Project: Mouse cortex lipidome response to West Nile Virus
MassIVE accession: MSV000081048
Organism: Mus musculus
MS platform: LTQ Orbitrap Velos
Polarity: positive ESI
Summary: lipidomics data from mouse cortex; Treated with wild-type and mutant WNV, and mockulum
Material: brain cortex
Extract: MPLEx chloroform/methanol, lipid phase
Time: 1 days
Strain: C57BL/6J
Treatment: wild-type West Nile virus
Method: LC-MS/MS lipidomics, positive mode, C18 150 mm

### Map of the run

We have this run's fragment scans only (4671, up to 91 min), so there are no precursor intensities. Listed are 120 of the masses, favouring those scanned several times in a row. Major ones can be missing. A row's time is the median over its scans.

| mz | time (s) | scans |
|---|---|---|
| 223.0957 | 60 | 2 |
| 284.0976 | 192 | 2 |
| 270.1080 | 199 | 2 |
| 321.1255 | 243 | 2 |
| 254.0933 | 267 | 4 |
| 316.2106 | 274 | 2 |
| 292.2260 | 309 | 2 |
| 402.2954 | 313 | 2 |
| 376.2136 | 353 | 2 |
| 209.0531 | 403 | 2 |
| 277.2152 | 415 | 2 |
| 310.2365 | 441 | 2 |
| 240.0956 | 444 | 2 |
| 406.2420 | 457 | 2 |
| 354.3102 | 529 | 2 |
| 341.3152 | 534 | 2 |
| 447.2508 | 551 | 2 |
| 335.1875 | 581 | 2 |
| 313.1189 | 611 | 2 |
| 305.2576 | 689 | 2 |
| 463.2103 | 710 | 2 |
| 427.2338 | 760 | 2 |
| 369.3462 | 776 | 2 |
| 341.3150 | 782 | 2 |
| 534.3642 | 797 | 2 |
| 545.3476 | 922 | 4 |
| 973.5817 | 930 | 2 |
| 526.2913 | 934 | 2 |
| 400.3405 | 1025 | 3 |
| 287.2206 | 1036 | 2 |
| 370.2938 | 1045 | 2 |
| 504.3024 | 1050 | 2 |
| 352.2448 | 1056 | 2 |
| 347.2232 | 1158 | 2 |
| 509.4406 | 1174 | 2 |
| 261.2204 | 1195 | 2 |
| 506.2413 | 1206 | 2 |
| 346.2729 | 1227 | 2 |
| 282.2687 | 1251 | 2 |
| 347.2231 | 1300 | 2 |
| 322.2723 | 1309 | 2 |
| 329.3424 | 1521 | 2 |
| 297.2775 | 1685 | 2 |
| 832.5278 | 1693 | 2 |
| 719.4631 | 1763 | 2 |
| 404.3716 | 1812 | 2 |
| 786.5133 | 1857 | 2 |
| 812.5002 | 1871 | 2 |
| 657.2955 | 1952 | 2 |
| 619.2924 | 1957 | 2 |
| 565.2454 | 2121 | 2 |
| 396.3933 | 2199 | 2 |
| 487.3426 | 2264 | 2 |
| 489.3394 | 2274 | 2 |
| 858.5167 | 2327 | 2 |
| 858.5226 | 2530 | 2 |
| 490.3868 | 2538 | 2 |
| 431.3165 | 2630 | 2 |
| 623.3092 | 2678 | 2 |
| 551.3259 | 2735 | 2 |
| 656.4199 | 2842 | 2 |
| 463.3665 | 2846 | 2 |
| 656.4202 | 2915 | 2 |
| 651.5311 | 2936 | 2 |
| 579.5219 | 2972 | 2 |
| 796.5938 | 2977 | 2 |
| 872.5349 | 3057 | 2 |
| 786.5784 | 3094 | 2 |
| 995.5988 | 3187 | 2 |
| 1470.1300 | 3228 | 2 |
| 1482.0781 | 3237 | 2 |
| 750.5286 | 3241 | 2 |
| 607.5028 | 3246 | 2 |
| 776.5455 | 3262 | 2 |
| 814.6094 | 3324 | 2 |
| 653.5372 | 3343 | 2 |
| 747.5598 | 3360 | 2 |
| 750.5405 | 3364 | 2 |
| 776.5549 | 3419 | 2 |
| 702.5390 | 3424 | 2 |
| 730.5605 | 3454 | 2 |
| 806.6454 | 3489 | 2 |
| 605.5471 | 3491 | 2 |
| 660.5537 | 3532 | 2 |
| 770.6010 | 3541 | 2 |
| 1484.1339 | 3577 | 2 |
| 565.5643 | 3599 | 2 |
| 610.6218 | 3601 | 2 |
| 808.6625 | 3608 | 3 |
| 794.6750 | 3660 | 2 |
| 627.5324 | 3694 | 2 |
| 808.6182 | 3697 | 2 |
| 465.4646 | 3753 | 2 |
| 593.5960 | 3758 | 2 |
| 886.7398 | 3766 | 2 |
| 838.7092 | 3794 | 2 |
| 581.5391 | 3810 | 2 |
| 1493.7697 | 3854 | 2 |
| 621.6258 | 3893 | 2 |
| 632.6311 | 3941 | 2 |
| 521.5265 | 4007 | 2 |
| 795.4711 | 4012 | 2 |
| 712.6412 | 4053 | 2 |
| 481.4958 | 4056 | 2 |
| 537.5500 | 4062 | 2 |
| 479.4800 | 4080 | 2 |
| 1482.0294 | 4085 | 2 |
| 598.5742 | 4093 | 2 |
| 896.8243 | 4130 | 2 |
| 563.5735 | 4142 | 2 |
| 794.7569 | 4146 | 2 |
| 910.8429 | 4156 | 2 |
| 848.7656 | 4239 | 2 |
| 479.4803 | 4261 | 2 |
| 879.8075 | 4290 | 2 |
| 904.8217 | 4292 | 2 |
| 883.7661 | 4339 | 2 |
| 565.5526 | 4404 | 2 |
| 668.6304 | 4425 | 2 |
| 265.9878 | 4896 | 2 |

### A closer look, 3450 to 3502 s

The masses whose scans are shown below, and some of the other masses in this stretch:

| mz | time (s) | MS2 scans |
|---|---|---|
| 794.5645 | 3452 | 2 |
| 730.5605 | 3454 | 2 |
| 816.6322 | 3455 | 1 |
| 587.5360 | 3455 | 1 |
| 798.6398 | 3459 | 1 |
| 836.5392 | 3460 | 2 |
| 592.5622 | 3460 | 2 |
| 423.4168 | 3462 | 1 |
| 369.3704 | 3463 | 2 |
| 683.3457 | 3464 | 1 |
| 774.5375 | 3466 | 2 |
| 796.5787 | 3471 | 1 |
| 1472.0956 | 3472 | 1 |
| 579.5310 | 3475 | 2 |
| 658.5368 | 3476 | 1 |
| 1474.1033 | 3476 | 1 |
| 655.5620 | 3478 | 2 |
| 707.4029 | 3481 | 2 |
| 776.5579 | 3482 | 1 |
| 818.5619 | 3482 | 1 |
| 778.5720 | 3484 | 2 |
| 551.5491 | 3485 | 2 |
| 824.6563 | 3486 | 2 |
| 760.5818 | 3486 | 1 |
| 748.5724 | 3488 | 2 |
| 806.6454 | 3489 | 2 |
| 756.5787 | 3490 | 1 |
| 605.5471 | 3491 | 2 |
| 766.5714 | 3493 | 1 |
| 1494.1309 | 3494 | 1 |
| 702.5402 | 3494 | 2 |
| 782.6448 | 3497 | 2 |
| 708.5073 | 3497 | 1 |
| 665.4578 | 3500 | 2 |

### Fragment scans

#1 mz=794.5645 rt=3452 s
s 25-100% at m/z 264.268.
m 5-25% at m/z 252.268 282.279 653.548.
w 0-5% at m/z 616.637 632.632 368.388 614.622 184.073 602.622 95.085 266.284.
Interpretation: Likely the lipid PE 40:5 (C45H80NO8P, [M+H]+). (p = 0.74).
Annotated peaks:
  653.548: C43H73O4+
  282.279: C18H36NO+
  264.268: C18H34N+
  252.268: C17H34N+

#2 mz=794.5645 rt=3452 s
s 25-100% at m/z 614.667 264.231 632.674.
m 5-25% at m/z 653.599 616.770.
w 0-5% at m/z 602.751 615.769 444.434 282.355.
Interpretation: Best ion formula, uncertain: C45H81NO8P+. This scan alone may not settle the call. Much of the strong signal is not assigned to this ion.

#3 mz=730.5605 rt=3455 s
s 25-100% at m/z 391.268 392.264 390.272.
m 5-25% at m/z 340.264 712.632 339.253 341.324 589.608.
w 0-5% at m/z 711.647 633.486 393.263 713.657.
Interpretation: Best ion formula, uncertain: C41H79NO7P+. The selected precursor is its M+2 isotope peak.

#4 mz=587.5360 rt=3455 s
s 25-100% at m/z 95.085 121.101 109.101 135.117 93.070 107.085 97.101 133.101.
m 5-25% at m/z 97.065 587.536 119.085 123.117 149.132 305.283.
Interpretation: Best ion formula, uncertain: C39H71O3+. (p = 0.71).
Annotated peaks:
  587.536: C39H71O3+ precursor
  305.283: C21H37O+
  149.132: C11H17+
  135.117: C10H15+
  133.101: C10H13+
  123.117: C9H15+
  121.101: C9H13+
  119.085: C9H11+
  109.101: C8H13+
  107.085: C8H11+
  97.101: C7H13+
  97.065: C6H9O+
  95.085: C7H11+
  93.070: C7H9+

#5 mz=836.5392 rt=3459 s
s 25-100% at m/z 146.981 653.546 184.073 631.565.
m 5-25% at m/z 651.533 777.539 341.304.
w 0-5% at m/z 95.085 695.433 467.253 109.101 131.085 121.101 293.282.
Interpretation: Best ion formula, uncertain: C46H79NO10P+. (p = 0.56).
Annotated peaks:
  777.539: C45H78O8P+
  653.546: C43H73O4+
  631.565: C41H75O4+
  467.253: C25H40O6P+
  341.304: C21H41O3+
  184.073: C5H15NO4P+
  95.085: C7H11+

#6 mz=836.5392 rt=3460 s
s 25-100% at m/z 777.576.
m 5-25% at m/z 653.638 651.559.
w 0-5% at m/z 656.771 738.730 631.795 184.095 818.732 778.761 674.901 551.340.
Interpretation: Best ion formula, uncertain: C46H79NO10P+. This scan alone may not settle the call.

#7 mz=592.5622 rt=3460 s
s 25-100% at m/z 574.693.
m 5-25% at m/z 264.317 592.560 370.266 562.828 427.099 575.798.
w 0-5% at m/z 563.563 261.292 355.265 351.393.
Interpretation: Composition C38H74NO3+; not identified further. This scan alone may not settle the call. Much of the strong signal is not assigned to this ion.

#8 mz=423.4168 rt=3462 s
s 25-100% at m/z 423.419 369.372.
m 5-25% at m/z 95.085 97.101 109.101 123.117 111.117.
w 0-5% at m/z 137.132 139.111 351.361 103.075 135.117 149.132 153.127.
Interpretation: Tentative formulas, best first: C28H55O2+ 0.83. Under C28H55O2+: fragments: 369.372 C24H49O2+, 351.361 C24H47O+, 153.127 C10H17O+, 149.132 C11H17+, 139.111 C9H15O+, 137.132 C10H17+, 135.117 C10H15+, 123.117 C9H15+, 111.117 C8H15+, 109.101 C8H13+, 103.075 C5H11O2+, 97.101 C7H13+, 95.085 C7H11+.

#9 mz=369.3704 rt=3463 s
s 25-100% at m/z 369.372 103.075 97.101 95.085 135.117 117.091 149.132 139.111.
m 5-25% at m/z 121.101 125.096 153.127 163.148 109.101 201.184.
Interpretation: Best ion formula, uncertain: C24H49O2+. (p = 0.89).
Annotated peaks:
  369.372: C24H49O2+ precursor
  201.184: C12H25O2+
  163.148: C12H19+
  153.127: C10H17O+
  149.132: C11H17+
  139.111: C9H15O+
  135.117: C10H15+
  125.096: C8H13O+
  121.101: C9H13+
  117.091: C6H13O2+
  109.101: C8H13+
  103.075: C5H11O2+
  97.101: C7H13+
  95.085: C7H11+

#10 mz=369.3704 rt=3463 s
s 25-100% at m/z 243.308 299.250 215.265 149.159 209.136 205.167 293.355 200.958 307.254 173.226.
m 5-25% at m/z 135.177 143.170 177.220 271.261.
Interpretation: Best ion formula, uncertain: C24H49O2+. Much of the strong signal is not assigned to this ion.

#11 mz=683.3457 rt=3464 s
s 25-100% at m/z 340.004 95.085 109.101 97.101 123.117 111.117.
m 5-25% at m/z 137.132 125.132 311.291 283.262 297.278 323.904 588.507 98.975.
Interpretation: Low-mass fragments fit 137.132 C10H17+, 125.132 C9H17+, 123.117 C9H15+, 111.117 C8H15+, 109.101 C8H13+, 97.101 C7H13+, 95.085 C7H11+.

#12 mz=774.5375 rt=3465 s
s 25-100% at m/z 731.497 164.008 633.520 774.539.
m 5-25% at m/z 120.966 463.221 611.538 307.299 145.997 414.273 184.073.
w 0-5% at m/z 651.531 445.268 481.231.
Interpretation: Best ion formula, uncertain: C43H78NNaO7P+. This scan alone may not settle the call. (p = 0.71).
Annotated peaks:
  774.539: C43H78NNaO7P+ precursor
  731.497: C41H73NaO7P+
  633.520: C41H70NaO3+
  463.221: C23H37NaO6P+
  414.273: C20H42NNaO4P+
  307.299: C21H39O+
  164.008: C2H8NNaO4P+
  145.997: C2H6NNaO3P+

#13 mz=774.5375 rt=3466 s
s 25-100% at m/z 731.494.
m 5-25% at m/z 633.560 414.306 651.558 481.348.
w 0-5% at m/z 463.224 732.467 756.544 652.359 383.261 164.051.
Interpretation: A weak lead: PE O-38:5, C43H78NO7P, [M+Na]+. This scan alone may not settle the call. (p = 0.68).
Annotated peaks:
  731.494: C41H73NaO7P+

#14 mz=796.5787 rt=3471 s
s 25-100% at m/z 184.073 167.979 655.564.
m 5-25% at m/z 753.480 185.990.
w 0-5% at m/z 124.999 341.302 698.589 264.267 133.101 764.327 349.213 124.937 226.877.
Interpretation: Composition C45H83NO8P+; not identified further. This scan alone may not settle the call. (p = 0.94).
Annotated peaks:
  655.564: C43H75O4+
  184.073: C5H15NO4P+

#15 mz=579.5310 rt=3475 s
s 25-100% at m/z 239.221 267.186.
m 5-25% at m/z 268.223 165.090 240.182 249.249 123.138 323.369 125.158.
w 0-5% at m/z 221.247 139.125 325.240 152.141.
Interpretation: Composition C37H71O4+; not identified further. This scan alone may not settle the call.

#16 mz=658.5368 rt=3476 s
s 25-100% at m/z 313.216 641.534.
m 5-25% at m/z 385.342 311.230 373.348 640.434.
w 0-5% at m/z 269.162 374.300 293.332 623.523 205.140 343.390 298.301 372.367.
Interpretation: Best ion formula, uncertain: C41H72NO5+. This scan alone may not settle the call. (p = 0.72).
Annotated peaks:
  641.534: C41H71NO4+•
  373.348: C26H45O+
  313.216: C21H29O2+

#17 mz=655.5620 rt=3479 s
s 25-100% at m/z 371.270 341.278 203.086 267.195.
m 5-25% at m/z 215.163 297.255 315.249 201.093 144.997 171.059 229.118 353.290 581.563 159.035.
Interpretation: Composition C43H75O4+; not identified further. This scan alone may not settle the call.

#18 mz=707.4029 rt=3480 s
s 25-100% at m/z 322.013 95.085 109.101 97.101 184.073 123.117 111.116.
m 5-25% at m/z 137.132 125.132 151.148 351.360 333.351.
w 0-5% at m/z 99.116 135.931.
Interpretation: Low-mass fragments fit 151.148 C11H19+, 137.132 C10H17+, 125.132 C9H17+, 123.117 C9H15+, 111.116 C8H15+, 109.101 C8H13+, 97.101 C7H13+, 95.085 C7H11+. Tentative formulas, best first: C44H55N2O6+ 0.14.

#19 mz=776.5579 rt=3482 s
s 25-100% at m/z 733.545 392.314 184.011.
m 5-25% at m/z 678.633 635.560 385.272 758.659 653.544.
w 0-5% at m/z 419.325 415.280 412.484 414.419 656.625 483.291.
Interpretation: Best ion formula, uncertain: C45H79NO7P+. This scan alone may not settle the call.

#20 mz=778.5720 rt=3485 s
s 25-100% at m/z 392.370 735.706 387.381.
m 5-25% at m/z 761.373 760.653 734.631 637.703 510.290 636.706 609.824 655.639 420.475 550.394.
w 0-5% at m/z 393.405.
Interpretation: Best ion formula, uncertain: C45H81NO7P+. Much of the strong signal is not assigned to this ion.

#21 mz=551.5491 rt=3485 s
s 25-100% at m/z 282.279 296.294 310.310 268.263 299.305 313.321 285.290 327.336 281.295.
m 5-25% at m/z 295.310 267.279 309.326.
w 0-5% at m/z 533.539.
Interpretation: Tentatively N-[2-(hexadecanoylamino)ethyl]heptadecanamide, CCCCCCCCCCCCCCCCC(=O)NCCNC(=O)CCCCCCCCCCCCCCC or a related isomer (C35H70N2O2, [M+H]+). (p = 0.57).
Annotated peaks:
  327.336: C20H43N2O+
  313.321: C19H41N2O+
  310.310: C20H40NO+
  309.326: C20H41N2+
  299.305: C18H39N2O+
  296.294: C19H38NO+
  295.310: C19H39N2+
  285.290: C17H37N2O+
  282.279: C18H36NO+
  281.295: C18H37N2+
  268.263: C17H34NO+
  267.279: C17H35N2+

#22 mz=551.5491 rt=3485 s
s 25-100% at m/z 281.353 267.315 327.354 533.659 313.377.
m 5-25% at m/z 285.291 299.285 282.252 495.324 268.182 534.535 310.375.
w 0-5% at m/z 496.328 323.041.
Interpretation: Composition C35H71N2O2+; not identified further. This scan alone may not settle the call.

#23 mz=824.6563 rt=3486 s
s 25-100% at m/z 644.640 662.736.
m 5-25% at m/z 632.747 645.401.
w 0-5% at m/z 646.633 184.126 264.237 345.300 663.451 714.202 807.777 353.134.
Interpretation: Best ion formula, uncertain: C48H90NO9+. This ion alone may not settle the call.

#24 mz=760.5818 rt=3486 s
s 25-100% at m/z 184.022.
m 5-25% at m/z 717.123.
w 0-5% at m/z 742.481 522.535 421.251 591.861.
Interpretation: Best ion formula, uncertain: C42H83NO8P+. This scan alone may not settle the call.

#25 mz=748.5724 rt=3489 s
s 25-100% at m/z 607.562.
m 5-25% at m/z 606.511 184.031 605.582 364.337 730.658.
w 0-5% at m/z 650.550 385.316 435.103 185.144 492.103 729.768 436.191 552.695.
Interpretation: Best ion formula, uncertain: C41H81NO8P+. The selected precursor is its M+2 isotope peak.

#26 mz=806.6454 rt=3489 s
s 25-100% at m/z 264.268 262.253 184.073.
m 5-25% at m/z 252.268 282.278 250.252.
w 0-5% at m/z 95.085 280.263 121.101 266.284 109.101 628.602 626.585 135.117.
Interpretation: A weak lead: HexCer 42:4;O2, C48H87NO8, [M+H]+. (p = 0.53).
Annotated peaks:
  282.278: C18H36NO+
  280.263: C18H34NO+
  264.268: C18H34N+
  262.253: C18H32N+
  252.268: C17H34N+
  250.252: C17H32N+
  95.085: C7H11+

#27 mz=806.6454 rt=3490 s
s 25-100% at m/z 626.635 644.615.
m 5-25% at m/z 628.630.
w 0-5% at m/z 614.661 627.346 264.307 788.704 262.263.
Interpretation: C48H88NO8+; most likely C48H87NO8 as [M+H]+. No structure assigned. This scan alone may not settle the call. (p = 0.88).
Annotated peaks:
  644.615: C39H82NO5+
  626.635: C44H82O+•
  614.661: C43H84N+

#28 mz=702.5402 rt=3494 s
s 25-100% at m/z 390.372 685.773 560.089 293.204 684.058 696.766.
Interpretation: Likely the lipid PE 34:0 (C39H78NO8P, [M+H-H2O]+).

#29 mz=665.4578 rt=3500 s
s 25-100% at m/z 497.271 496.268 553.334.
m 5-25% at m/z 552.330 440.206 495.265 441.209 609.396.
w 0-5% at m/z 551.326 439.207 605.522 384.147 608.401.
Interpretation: Best ion formula, uncertain: C42H64O4P+. The selected precursor is its M+2 isotope peak.

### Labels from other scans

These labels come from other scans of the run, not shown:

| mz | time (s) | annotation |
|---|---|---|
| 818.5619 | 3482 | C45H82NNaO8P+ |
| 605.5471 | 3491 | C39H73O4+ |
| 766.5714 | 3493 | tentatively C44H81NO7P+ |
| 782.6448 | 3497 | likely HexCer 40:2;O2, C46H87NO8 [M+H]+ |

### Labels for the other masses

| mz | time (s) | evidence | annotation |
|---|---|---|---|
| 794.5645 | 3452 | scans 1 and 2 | likely PE 40:5, C45H80NO8P [M+H]+ |
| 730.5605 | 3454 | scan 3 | perhaps an isotope peak of C41H79NO7P+ |
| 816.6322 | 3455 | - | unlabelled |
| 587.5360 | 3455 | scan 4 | tentatively C39H71O3+ |
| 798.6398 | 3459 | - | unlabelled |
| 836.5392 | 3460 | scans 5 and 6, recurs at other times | tentatively C46H79NO10P+ (perhaps background, or a peak's tail) |
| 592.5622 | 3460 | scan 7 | probably C38H74NO3+ (the spectrum may be mixed) |
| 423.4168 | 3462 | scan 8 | unlabelled |
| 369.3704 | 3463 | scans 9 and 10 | tentatively C24H49O2+ |
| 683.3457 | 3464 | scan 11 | unlabelled |
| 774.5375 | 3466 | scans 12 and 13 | tentatively PE O-38:5, C43H78NO7P [M+Na]+ |
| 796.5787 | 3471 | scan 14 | probably C45H83NO8P+ |
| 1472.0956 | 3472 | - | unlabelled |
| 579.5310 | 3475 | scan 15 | probably C37H71O4+ |
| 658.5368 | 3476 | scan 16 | tentatively C41H72NO5+ |
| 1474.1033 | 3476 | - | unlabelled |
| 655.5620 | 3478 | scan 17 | probably C43H75O4+ |
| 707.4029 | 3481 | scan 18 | unlabelled |
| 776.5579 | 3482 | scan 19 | tentatively C45H79NO7P+ |
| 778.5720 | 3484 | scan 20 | tentatively C45H81NO7P+ (the spectrum may be mixed) |
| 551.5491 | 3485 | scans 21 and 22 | tentatively N-[2-(hexadecanoylamino)ethyl]heptadecanamide or an isomer, C35H70N2O2 [M+H]+, usually a lab contaminant |
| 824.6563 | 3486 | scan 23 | tentatively C48H90NO9+ |
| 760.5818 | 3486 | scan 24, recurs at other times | tentatively C42H83NO8P+ (perhaps background, or a peak's tail) |
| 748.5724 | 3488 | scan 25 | perhaps an isotope peak of C41H81NO8P+ |
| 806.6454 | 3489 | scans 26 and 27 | tentatively HexCer 42:4;O2, C48H87NO8 [M+H]+ |
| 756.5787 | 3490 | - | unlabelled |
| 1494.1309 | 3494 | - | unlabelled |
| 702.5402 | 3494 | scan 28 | likely PE 34:0, C39H78NO8P [M+H-H2O]+ |
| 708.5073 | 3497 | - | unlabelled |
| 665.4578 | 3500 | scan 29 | perhaps an isotope peak of C42H64O4P+ |